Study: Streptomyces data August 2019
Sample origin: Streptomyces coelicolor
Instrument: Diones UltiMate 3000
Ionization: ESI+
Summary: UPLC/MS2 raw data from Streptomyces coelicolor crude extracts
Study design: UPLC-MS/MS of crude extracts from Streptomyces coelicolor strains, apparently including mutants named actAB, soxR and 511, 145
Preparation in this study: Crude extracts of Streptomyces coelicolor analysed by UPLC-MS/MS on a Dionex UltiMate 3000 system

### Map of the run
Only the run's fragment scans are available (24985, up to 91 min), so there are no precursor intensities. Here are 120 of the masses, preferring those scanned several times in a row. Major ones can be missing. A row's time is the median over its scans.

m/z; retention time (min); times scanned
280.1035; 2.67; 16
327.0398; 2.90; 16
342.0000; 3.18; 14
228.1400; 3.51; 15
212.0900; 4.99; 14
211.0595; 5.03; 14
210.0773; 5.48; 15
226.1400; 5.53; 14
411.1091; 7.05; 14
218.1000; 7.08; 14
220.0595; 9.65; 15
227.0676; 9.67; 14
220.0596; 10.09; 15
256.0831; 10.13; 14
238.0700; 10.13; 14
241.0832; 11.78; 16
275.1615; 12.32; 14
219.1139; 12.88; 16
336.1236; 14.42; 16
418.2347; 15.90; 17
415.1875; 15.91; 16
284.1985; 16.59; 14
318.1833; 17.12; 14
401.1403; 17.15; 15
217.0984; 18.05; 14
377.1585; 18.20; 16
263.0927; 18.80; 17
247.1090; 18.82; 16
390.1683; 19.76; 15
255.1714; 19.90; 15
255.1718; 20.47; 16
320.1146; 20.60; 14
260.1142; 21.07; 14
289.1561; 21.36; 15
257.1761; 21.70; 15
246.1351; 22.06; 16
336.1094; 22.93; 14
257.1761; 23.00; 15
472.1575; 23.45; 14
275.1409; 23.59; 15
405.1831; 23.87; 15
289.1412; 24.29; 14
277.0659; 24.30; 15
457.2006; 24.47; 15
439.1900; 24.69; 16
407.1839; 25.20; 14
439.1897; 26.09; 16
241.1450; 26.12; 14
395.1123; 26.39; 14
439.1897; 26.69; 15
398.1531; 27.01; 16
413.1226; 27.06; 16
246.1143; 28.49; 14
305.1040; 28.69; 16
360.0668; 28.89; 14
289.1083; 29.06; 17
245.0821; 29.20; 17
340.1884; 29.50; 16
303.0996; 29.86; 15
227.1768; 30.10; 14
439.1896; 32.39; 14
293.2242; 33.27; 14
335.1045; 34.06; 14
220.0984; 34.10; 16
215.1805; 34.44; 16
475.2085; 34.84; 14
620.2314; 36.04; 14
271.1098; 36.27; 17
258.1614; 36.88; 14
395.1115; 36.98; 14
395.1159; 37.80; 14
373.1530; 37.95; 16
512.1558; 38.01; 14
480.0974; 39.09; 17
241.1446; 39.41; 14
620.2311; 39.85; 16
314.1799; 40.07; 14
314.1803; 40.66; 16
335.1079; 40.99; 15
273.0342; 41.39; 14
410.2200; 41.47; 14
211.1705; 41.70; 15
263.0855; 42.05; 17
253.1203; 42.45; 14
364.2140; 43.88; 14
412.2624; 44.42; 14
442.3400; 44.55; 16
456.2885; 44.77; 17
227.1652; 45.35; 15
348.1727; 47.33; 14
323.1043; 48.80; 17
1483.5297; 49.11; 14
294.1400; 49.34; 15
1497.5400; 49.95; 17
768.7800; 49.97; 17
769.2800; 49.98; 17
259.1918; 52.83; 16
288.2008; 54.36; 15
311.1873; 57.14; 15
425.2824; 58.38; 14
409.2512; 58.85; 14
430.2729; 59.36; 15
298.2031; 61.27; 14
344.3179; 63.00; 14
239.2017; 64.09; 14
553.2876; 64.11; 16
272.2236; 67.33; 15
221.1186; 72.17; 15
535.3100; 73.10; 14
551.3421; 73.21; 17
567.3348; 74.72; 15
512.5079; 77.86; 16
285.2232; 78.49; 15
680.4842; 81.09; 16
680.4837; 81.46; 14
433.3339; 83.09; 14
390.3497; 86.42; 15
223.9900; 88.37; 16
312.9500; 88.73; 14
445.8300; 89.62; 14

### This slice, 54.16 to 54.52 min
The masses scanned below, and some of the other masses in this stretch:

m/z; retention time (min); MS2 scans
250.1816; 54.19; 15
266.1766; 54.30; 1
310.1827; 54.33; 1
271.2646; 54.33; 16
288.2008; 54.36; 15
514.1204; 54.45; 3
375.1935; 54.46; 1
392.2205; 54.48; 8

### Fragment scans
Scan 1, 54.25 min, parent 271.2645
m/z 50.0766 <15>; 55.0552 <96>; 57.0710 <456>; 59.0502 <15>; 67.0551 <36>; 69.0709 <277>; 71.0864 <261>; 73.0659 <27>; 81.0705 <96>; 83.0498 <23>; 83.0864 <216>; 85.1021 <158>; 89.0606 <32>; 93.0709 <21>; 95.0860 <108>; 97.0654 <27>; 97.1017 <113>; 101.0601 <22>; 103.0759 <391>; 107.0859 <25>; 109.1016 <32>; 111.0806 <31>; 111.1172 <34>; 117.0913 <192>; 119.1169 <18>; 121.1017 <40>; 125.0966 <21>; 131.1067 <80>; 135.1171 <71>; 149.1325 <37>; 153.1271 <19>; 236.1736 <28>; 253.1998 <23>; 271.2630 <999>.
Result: C17H35O2+; most likely C17H34O2 as [M+H]+. No structure assigned. Estimated probability 0.99.
Fragment ions: 55.0552: C4H7+; 57.0710: C4H9+; 67.0551: C5H7+; 69.0709: C5H9+; 71.0864: C5H11+; 73.0659: C4H9O+; 81.0705: C6H9+; 83.0498: C5H7O+; 83.0864: C6H11+; 85.1021: C6H13+; 93.0709: C7H9+; 95.0860: C7H11+; 97.0654: C6H9O+; 97.1017: C7H13+; 101.0601: C5H9O2+; 103.0759: C5H11O2+; 107.0859: C8H11+; 109.1016: C8H13+; 111.0806: C7H11O+; 111.1172: C8H15+; 117.0913: C6H13O2+; 121.1017: C9H13+; 125.0966: C8H13O+; 131.1067: C7H15O2+; 135.1171: C10H15+; 149.1325: C11H17+; 271.2630: C17H35O2+ (precursor)
Possible structures for C17H34O2 [M+H]+ (probability): Methyl hexadecanoate, CCCCCCCCCCCCCCCC(=O)OC: 0.38; something else: 0.62

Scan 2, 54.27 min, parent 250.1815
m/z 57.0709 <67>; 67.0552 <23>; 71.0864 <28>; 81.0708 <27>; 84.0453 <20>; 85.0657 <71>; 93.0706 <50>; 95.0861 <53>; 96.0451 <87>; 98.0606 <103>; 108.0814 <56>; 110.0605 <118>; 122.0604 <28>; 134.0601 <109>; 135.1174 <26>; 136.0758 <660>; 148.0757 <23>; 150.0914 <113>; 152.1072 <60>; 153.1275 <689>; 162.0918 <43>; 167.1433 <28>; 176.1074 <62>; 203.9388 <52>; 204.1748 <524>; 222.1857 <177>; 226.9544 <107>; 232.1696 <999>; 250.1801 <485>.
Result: C15H24NO2+; most likely C15H23NO2 as [M+H]+. No structure assigned. Estimated probability 0.73.
Fragment ions: 57.0709: C4H9+; 85.0657: C5H9O+; 93.0706: C7H9+; 95.0861: C7H11+; 96.0451: C5H6NO+; 98.0606: C5H8NO+; 108.0814: C7H10N+; 110.0605: C6H8NO+; 134.0601: C8H8NO+; 136.0758: C8H10NO+; 150.0914: C9H12NO+; 152.1072: C9H14NO+; 153.1275: C10H17O+; 162.0918: C10H12NO+; 176.1074: C11H14NO+; 204.1748: C14H22N+; 222.1857: C14H24NO+; 232.1696: C15H22NO+; 250.1801: C15H24NO2+ (precursor)
Possible structures for C15H23NO2 [M+H]+ (probability): 4-(4,8-dimethyl-6-oxonon-4-enyl)-1,2-dihydropyrrol-5-one, CC(=CC(=O)CC(C)C)CCCC1=CCNC1=O: 0.18; CCCCCC(O)C=CCNc1ccc(O)cc1: 0.18; something else: 0.64

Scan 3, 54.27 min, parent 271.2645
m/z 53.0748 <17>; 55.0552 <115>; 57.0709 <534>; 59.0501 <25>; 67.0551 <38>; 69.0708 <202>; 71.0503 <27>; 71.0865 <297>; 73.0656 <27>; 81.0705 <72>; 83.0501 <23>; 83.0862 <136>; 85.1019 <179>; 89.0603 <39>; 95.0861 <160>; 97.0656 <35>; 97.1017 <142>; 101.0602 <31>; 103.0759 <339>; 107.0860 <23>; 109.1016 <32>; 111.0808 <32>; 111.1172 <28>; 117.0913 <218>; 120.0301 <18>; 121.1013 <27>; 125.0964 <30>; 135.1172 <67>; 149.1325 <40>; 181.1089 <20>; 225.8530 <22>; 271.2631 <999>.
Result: C17H35O2+; most likely C17H34O2 as [M+H]+. No structure assigned. Estimated probability 0.98.
Fragment ions: 55.0552: C4H7+; 57.0709: C4H9+; 59.0501: C3H7O+; 67.0551: C5H7+; 69.0708: C5H9+; 71.0503: C4H7O+; 71.0865: C5H11+; 73.0656: C4H9O+; 81.0705: C6H9+; 83.0501: C5H7O+; 83.0862: C6H11+; 85.1019: C6H13+; 95.0861: C7H11+; 97.0656: C6H9O+; 97.1017: C7H13+; 101.0602: C5H9O2+; 103.0759: C5H11O2+; 107.0860: C8H11+; 109.1016: C8H13+; 111.0808: C7H11O+; 111.1172: C8H15+; 117.0913: C6H13O2+; 121.1013: C9H13+; 125.0964: C8H13O+; 135.1172: C10H15+; 149.1325: C11H17+; 271.2631: C17H35O2+ (precursor)
Possible structures for C17H34O2 [M+H]+ (probability): Methyl hexadecanoate, CCCCCCCCCCCCCCCC(=O)OC: 0.38; something else: 0.62

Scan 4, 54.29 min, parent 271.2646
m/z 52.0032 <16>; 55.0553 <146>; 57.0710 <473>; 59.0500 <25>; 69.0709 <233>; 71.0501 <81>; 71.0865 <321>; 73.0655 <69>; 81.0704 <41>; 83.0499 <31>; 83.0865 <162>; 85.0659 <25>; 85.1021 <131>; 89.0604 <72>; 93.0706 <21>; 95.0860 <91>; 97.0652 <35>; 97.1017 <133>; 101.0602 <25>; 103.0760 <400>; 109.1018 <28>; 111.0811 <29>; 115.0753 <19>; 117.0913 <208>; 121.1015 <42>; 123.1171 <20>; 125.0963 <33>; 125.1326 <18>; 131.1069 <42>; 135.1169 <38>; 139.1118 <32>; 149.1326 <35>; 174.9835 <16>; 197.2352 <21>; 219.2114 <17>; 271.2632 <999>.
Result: C17H35O2+; most likely C17H34O2 as [M+H]+. No structure assigned. Estimated probability 0.99.
Fragment ions: 55.0553: C4H7+; 57.0710: C4H9+; 59.0500: C3H7O+; 69.0709: C5H9+; 71.0501: C4H7O+; 71.0865: C5H11+; 73.0655: C4H9O+; 81.0704: C6H9+; 83.0499: C5H7O+; 83.0865: C6H11+; 85.0659: C5H9O+; 85.1021: C6H13+; 93.0706: C7H9+; 95.0860: C7H11+; 97.0652: C6H9O+; 97.1017: C7H13+; 101.0602: C5H9O2+; 103.0760: C5H11O2+; 109.1018: C8H13+; 111.0811: C7H11O+; 115.0753: C6H11O2+; 117.0913: C6H13O2+; 121.1015: C9H13+; 123.1171: C9H15+; 125.0963: C8H13O+; 131.1069: C7H15O2+; 135.1169: C10H15+; 139.1118: C9H15O+; 149.1326: C11H17+; 271.2632: C17H35O2+ (precursor)
Possible structures for C17H34O2 [M+H]+ (probability): Methyl hexadecanoate, CCCCCCCCCCCCCCCC(=O)OC: 0.38; something else: 0.62

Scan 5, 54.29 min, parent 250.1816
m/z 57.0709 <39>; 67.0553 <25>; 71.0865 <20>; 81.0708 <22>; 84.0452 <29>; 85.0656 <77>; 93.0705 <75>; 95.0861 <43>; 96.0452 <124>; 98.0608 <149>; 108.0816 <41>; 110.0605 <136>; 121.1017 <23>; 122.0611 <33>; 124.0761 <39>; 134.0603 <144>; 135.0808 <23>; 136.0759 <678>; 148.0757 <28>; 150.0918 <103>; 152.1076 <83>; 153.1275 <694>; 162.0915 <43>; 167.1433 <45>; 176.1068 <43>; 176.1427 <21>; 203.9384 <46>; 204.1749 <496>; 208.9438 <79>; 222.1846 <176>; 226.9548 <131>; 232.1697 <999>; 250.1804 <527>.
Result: C15H24NO2+; most likely C15H23NO2 as [M+H]+. No structure assigned. Estimated probability 0.73.
Fragment ions: 85.0656: C5H9O+; 93.0705: C7H9+; 95.0861: C7H11+; 96.0452: C5H6NO+; 98.0608: C5H8NO+; 108.0816: C7H10N+; 110.0605: C6H8NO+; 134.0603: C8H8NO+; 136.0759: C8H10NO+; 150.0918: C9H12NO+; 152.1076: C9H14NO+; 153.1275: C10H17O+; 162.0915: C10H12NO+; 167.1433: C11H19O+; 176.1068: C11H14NO+; 204.1749: C14H22N+; 222.1846: C14H24NO+; 232.1697: C15H22NO+; 250.1804: C15H24NO2+ (precursor)
Possible structures for C15H23NO2 [M+H]+ (probability): 4-(4,8-dimethyl-6-oxonon-4-enyl)-1,2-dihydropyrrol-5-one, CC(=CC(=O)CC(C)C)CCCC1=CCNC1=O: 0.18; CCCCCC(O)C=CCNc1ccc(O)cc1: 0.18; something else: 0.64

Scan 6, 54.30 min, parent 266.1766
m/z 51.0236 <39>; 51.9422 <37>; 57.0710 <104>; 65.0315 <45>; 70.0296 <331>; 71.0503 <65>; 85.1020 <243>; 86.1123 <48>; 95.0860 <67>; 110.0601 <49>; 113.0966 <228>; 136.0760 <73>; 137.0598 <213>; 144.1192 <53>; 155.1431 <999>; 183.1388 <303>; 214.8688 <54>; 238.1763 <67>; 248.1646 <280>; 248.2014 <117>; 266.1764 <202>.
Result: Ion formula C15H24NO3+; adduct and structure open. Estimated probability 1.00.
Fragment ions: 57.0710: C4H9+; 70.0296: C3H4NO+; 71.0503: C4H7O+; 85.1020: C6H13+; 95.0860: C7H11+; 110.0601: C6H8NO+; 113.0966: C7H13O+; 136.0760: C8H10NO+; 137.0598: C8H9O2+; 155.1431: C10H19O+; 183.1388: C11H19O2+; 248.1646: C15H22NO2+; 266.1764: C15H24NO3+ (precursor)

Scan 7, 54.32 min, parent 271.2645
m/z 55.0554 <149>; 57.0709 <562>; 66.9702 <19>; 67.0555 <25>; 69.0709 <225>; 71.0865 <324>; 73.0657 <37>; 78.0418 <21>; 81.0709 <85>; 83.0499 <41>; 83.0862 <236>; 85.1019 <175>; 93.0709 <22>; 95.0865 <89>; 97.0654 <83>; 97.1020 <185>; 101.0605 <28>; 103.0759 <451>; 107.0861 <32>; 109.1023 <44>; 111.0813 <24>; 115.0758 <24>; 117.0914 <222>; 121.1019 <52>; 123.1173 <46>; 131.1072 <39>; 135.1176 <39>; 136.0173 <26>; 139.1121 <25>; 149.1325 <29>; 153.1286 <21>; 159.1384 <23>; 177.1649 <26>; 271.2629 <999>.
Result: C17H35O2+; most likely C17H34O2 as [M+H]+. No structure assigned. Estimated probability 0.98.
Fragment ions: 57.0709: C4H9+; 69.0709: C5H9+; 71.0865: C5H11+; 73.0657: C4H9O+; 81.0709: C6H9+; 83.0499: C5H7O+; 83.0862: C6H11+; 85.1019: C6H13+; 95.0865: C7H11+; 97.0654: C6H9O+; 97.1020: C7H13+; 101.0605: C5H9O2+; 103.0759: C5H11O2+; 107.0861: C8H11+; 109.1023: C8H13+; 111.0813: C7H11O+; 115.0758: C6H11O2+; 117.0914: C6H13O2+; 121.1019: C9H13+; 123.1173: C9H15+; 131.1072: C7H15O2+; 135.1176: C10H15+; 139.1121: C9H15O+; 149.1325: C11H17+; 159.1384: C9H19O2+; 271.2629: C17H35O2+ (precursor)
Possible structures for C17H34O2 [M+H]+ (probability): Methyl hexadecanoate, CCCCCCCCCCCCCCCC(=O)OC: 0.38; something else: 0.62

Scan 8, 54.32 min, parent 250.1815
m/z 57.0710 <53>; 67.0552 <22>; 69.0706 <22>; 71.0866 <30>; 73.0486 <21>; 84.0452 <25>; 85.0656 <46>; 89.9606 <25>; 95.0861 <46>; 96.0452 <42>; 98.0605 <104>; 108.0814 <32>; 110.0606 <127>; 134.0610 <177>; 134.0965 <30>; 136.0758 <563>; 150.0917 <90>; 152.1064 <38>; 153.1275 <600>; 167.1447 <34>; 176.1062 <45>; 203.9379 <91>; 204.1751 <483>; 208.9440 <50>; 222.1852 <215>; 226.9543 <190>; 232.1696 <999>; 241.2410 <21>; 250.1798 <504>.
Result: C15H24NO2+; most likely C15H23NO2 as [M+H]+. No structure assigned. Estimated probability 0.73.
Fragment ions: 57.0710: C4H9+; 85.0656: C5H9O+; 95.0861: C7H11+; 96.0452: C5H6NO+; 98.0605: C5H8NO+; 110.0606: C6H8NO+; 134.0610: C8H8NO+; 136.0758: C8H10NO+; 150.0917: C9H12NO+; 153.1275: C10H17O+; 204.1751: C14H22N+; 222.1852: C14H24NO+; 232.1696: C15H22NO+; 250.1798: C15H24NO2+ (precursor)
Possible structures for C15H23NO2 [M+H]+ (probability): 4-(4,8-dimethyl-6-oxonon-4-enyl)-1,2-dihydropyrrol-5-one, CC(=CC(=O)CC(C)C)CCCC1=CCNC1=O: 0.18; CCCCCC(O)C=CCNc1ccc(O)cc1: 0.18; something else: 0.64

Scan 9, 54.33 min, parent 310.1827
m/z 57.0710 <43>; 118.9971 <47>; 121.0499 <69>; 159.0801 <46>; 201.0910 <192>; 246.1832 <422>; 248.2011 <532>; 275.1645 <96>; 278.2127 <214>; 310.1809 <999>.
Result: Ion formula probably C15H29NNaO2S+. Another ion of the same compound would help confirm this.

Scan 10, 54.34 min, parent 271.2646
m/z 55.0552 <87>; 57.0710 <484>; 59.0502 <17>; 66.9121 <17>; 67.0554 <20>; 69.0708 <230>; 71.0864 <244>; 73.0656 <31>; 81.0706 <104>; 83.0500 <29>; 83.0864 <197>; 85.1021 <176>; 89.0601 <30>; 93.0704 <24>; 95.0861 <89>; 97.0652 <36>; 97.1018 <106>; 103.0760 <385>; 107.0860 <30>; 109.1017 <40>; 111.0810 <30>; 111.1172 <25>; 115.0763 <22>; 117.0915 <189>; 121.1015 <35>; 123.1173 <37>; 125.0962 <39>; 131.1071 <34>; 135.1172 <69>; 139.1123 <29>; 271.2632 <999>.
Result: C17H35O2+; most likely C17H34O2 as [M+H]+. No structure assigned. Estimated probability 0.99. Class: Fatty Acyls.
Fragment ions: 55.0552: C4H7+; 57.0710: C4H9+; 67.0554: C5H7+; 69.0708: C5H9+; 71.0864: C5H11+; 73.0656: C4H9O+; 81.0706: C6H9+; 83.0500: C5H7O+; 83.0864: C6H11+; 85.1021: C6H13+; 93.0704: C7H9+; 95.0861: C7H11+; 97.0652: C6H9O+; 97.1018: C7H13+; 103.0760: C5H11O2+; 107.0860: C8H11+; 109.1017: C8H13+; 111.0810: C7H11O+; 111.1172: C8H15+; 115.0763: C6H11O2+; 117.0915: C6H13O2+; 121.1015: C9H13+; 123.1173: C9H15+; 125.0962: C8H13O+; 131.1071: C7H15O2+; 135.1172: C10H15+; 139.1123: C9H15O+; 271.2632: C17H35O2+ (precursor)
Possible structures for C17H34O2 [M+H]+ (probability): Methyl hexadecanoate, CCCCCCCCCCCCCCCC(=O)OC: 0.38; something else: 0.62

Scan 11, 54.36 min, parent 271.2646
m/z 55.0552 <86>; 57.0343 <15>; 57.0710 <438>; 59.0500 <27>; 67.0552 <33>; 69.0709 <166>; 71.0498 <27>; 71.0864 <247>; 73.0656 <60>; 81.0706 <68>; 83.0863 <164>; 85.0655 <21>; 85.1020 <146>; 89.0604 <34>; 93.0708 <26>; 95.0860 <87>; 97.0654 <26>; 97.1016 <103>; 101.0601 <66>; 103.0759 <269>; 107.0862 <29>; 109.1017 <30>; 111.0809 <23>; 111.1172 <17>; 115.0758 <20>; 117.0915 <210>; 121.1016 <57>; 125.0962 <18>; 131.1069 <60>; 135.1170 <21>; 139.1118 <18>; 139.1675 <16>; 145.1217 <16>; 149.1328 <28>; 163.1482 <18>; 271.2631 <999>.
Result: C17H35O2+; most likely C17H34O2 as [M+H]+. No structure assigned. Estimated probability 0.99. Class: Fatty Acyls.
Fragment ions: 55.0552: C4H7+; 57.0710: C4H9+; 59.0500: C3H7O+; 67.0552: C5H7+; 69.0709: C5H9+; 71.0498: C4H7O+; 71.0864: C5H11+; 73.0656: C4H9O+; 81.0706: C6H9+; 83.0863: C6H11+; 85.0655: C5H9O+; 85.1020: C6H13+; 93.0708: C7H9+; 95.0860: C7H11+; 97.0654: C6H9O+; 97.1016: C7H13+; 101.0601: C5H9O2+; 103.0759: C5H11O2+; 107.0862: C8H11+; 109.1017: C8H13+; 111.0809: C7H11O+; 115.0758: C6H11O2+; 117.0915: C6H13O2+; 121.1016: C9H13+; 125.0962: C8H13O+; 131.1069: C7H15O2+; 135.1170: C10H15+; 139.1118: C9H15O+; 149.1328: C11H17+; 271.2631: C17H35O2+ (precursor)
Possible structures for C17H34O2 [M+H]+ (probability): Methyl hexadecanoate, CCCCCCCCCCCCCCCC(=O)OC: 0.38; something else: 0.62

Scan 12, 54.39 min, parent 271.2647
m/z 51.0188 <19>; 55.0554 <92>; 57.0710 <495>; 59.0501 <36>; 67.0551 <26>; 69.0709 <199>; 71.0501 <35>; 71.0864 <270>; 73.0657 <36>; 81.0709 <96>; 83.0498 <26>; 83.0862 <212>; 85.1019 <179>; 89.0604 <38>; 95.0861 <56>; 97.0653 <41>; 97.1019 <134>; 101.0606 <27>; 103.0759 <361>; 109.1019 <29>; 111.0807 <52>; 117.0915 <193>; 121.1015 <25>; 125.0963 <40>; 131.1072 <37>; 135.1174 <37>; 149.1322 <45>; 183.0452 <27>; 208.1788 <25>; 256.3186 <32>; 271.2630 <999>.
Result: C17H35O2+; most likely C17H34O2 as [M+H]+. No structure assigned. Estimated probability 0.98.
Fragment ions: 55.0554: C4H7+; 57.0710: C4H9+; 59.0501: C3H7O+; 67.0551: C5H7+; 69.0709: C5H9+; 71.0501: C4H7O+; 71.0864: C5H11+; 73.0657: C4H9O+; 81.0709: C6H9+; 83.0498: C5H7O+; 83.0862: C6H11+; 85.1019: C6H13+; 95.0861: C7H11+; 97.0653: C6H9O+; 97.1019: C7H13+; 101.0606: C5H9O2+; 103.0759: C5H11O2+; 109.1019: C8H13+; 111.0807: C7H11O+; 117.0915: C6H13O2+; 121.1015: C9H13+; 125.0963: C8H13O+; 131.1072: C7H15O2+; 135.1174: C10H15+; 149.1322: C11H17+; 271.2630: C17H35O2+ (precursor)
Possible structures for C17H34O2 [M+H]+ (probability): Methyl hexadecanoate, CCCCCCCCCCCCCCCC(=O)OC: 0.38; something else: 0.62

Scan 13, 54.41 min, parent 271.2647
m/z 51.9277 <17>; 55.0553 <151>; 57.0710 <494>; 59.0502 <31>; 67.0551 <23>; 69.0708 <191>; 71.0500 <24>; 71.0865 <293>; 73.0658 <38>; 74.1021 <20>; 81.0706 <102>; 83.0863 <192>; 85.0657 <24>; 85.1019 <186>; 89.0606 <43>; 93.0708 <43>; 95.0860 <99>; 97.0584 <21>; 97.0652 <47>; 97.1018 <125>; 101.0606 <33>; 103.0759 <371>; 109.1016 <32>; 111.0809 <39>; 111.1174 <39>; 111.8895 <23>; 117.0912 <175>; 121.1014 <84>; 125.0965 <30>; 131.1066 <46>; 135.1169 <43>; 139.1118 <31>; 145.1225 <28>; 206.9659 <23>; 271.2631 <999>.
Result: C17H35O2+; most likely C17H34O2 as [M+H]+. No structure assigned. Estimated probability 0.99.
Fragment ions: 55.0553: C4H7+; 57.0710: C4H9+; 59.0502: C3H7O+; 67.0551: C5H7+; 69.0708: C5H9+; 71.0500: C4H7O+; 71.0865: C5H11+; 73.0658: C4H9O+; 81.0706: C6H9+; 83.0863: C6H11+; 85.0657: C5H9O+; 85.1019: C6H13+; 93.0708: C7H9+; 95.0860: C7H11+; 97.0652: C6H9O+; 97.1018: C7H13+; 101.0606: C5H9O2+; 103.0759: C5H11O2+; 109.1016: C8H13+; 111.0809: C7H11O+; 111.1174: C8H15+; 117.0912: C6H13O2+; 121.1014: C9H13+; 125.0965: C8H13O+; 131.1066: C7H15O2+; 135.1169: C10H15+; 139.1118: C9H15O+; 145.1225: C8H17O2+; 271.2631: C17H35O2+ (precursor)
Possible structures for C17H34O2 [M+H]+ (probability): Methyl hexadecanoate, CCCCCCCCCCCCCCCC(=O)OC: 0.38; something else: 0.62

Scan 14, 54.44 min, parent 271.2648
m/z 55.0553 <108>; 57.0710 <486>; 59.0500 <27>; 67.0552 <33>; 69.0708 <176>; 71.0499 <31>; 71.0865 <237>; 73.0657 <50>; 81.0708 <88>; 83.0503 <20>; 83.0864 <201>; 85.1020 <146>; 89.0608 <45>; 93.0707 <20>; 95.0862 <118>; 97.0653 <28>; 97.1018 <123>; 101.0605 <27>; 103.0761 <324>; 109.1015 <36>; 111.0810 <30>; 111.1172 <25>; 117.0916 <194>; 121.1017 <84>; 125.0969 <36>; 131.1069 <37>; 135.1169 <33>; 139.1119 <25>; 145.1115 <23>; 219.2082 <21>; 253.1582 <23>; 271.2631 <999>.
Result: C17H35O2+; most likely C17H34O2 as [M+H]+. No structure assigned. Estimated probability 0.99. Class: Fatty Acyls.
Fragment ions: 55.0553: C4H7+; 57.0710: C4H9+; 59.0500: C3H7O+; 67.0552: C5H7+; 69.0708: C5H9+; 71.0499: C4H7O+; 71.0865: C5H11+; 73.0657: C4H9O+; 81.0708: C6H9+; 83.0503: C5H7O+; 83.0864: C6H11+; 85.1020: C6H13+; 93.0707: C7H9+; 95.0862: C7H11+; 97.0653: C6H9O+; 97.1018: C7H13+; 101.0605: C5H9O2+; 103.0761: C5H11O2+; 109.1015: C8H13+; 111.0810: C7H11O+; 111.1172: C8H15+; 117.0916: C6H13O2+; 121.1017: C9H13+; 125.0969: C8H13O+; 131.1069: C7H15O2+; 135.1169: C10H15+; 139.1119: C9H15O+; 271.2631: C17H35O2+ (precursor)
Possible structures for C17H34O2 [M+H]+ (probability): Methyl hexadecanoate, CCCCCCCCCCCCCCCC(=O)OC: 0.38; something else: 0.62

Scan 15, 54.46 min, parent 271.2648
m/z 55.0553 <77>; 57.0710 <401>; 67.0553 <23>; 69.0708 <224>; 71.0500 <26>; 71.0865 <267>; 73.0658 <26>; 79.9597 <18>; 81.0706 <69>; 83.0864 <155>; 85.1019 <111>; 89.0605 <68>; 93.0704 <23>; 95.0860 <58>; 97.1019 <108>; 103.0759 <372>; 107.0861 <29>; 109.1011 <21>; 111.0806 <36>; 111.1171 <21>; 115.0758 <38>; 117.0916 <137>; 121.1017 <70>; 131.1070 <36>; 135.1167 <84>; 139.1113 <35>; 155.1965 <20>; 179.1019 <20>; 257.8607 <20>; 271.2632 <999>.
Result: C17H35O2+; most likely C17H34O2 as [M+H]+. No structure assigned. Estimated probability 0.98.
Fragment ions: 55.0553: C4H7+; 57.0710: C4H9+; 67.0553: C5H7+; 69.0708: C5H9+; 71.0500: C4H7O+; 71.0865: C5H11+; 73.0658: C4H9O+; 81.0706: C6H9+; 83.0864: C6H11+; 85.1019: C6H13+; 93.0704: C7H9+; 95.0860: C7H11+; 97.1019: C7H13+; 103.0759: C5H11O2+; 107.0861: C8H11+; 109.1011: C8H13+; 111.0806: C7H11O+; 111.1171: C8H15+; 115.0758: C6H11O2+; 117.0916: C6H13O2+; 121.1017: C9H13+; 131.1070: C7H15O2+; 135.1167: C10H15+; 139.1113: C9H15O+; 271.2632: C17H35O2+ (precursor)
Possible structures for C17H34O2 [M+H]+ (probability): Methyl hexadecanoate, CCCCCCCCCCCCCCCC(=O)OC: 0.38; something else: 0.62

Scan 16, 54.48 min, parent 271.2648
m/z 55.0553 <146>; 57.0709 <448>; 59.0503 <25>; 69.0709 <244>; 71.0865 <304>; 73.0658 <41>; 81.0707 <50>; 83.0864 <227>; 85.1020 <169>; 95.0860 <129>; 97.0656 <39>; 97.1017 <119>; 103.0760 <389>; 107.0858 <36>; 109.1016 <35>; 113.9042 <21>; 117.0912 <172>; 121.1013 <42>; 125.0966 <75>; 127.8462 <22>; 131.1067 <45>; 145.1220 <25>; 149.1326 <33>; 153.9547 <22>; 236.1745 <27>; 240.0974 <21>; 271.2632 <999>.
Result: C17H35O2+; most likely C17H34O2 as [M+H]+. No structure assigned. Estimated probability 0.97. Class: Fatty Acyls.
Fragment ions: 55.0553: C4H7+; 57.0709: C4H9+; 59.0503: C3H7O+; 69.0709: C5H9+; 71.0865: C5H11+; 73.0658: C4H9O+; 81.0707: C6H9+; 83.0864: C6H11+; 85.1020: C6H13+; 95.0860: C7H11+; 97.0656: C6H9O+; 97.1017: C7H13+; 103.0760: C5H11O2+; 107.0858: C8H11+; 109.1016: C8H13+; 117.0912: C6H13O2+; 121.1013: C9H13+; 125.0966: C8H13O+; 131.1067: C7H15O2+; 145.1220: C8H17O2+; 149.1326: C11H17+; 271.2632: C17H35O2+ (precursor)
Possible structures for C17H34O2 [M+H]+ (probability): Methyl hexadecanoate, CCCCCCCCCCCCCCCC(=O)OC: 0.38; something else: 0.62

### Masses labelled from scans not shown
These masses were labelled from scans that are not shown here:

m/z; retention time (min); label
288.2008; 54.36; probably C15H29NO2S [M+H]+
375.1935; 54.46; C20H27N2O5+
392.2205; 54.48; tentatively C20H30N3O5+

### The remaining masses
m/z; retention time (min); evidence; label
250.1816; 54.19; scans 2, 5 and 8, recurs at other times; probably C15H23NO2 [M+H]+ (perhaps background, or a peak's tail)
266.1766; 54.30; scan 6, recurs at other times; C15H24NO3+ (perhaps background, or a peak's tail)
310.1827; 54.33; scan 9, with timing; probably [M+Na]+ of the molecule that gives 288.2008 (C15H29NO2S)
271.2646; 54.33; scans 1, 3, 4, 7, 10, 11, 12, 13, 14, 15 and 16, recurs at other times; probably C17H34O2 [M+H]+ (perhaps background, or a peak's tail)
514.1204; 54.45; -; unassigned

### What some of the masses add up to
- At 54.36 min, 2 masses probably come from one molecule, C15H29NO2S: 288.2008 [M+H]+ and 310.1827 [M+Na]+.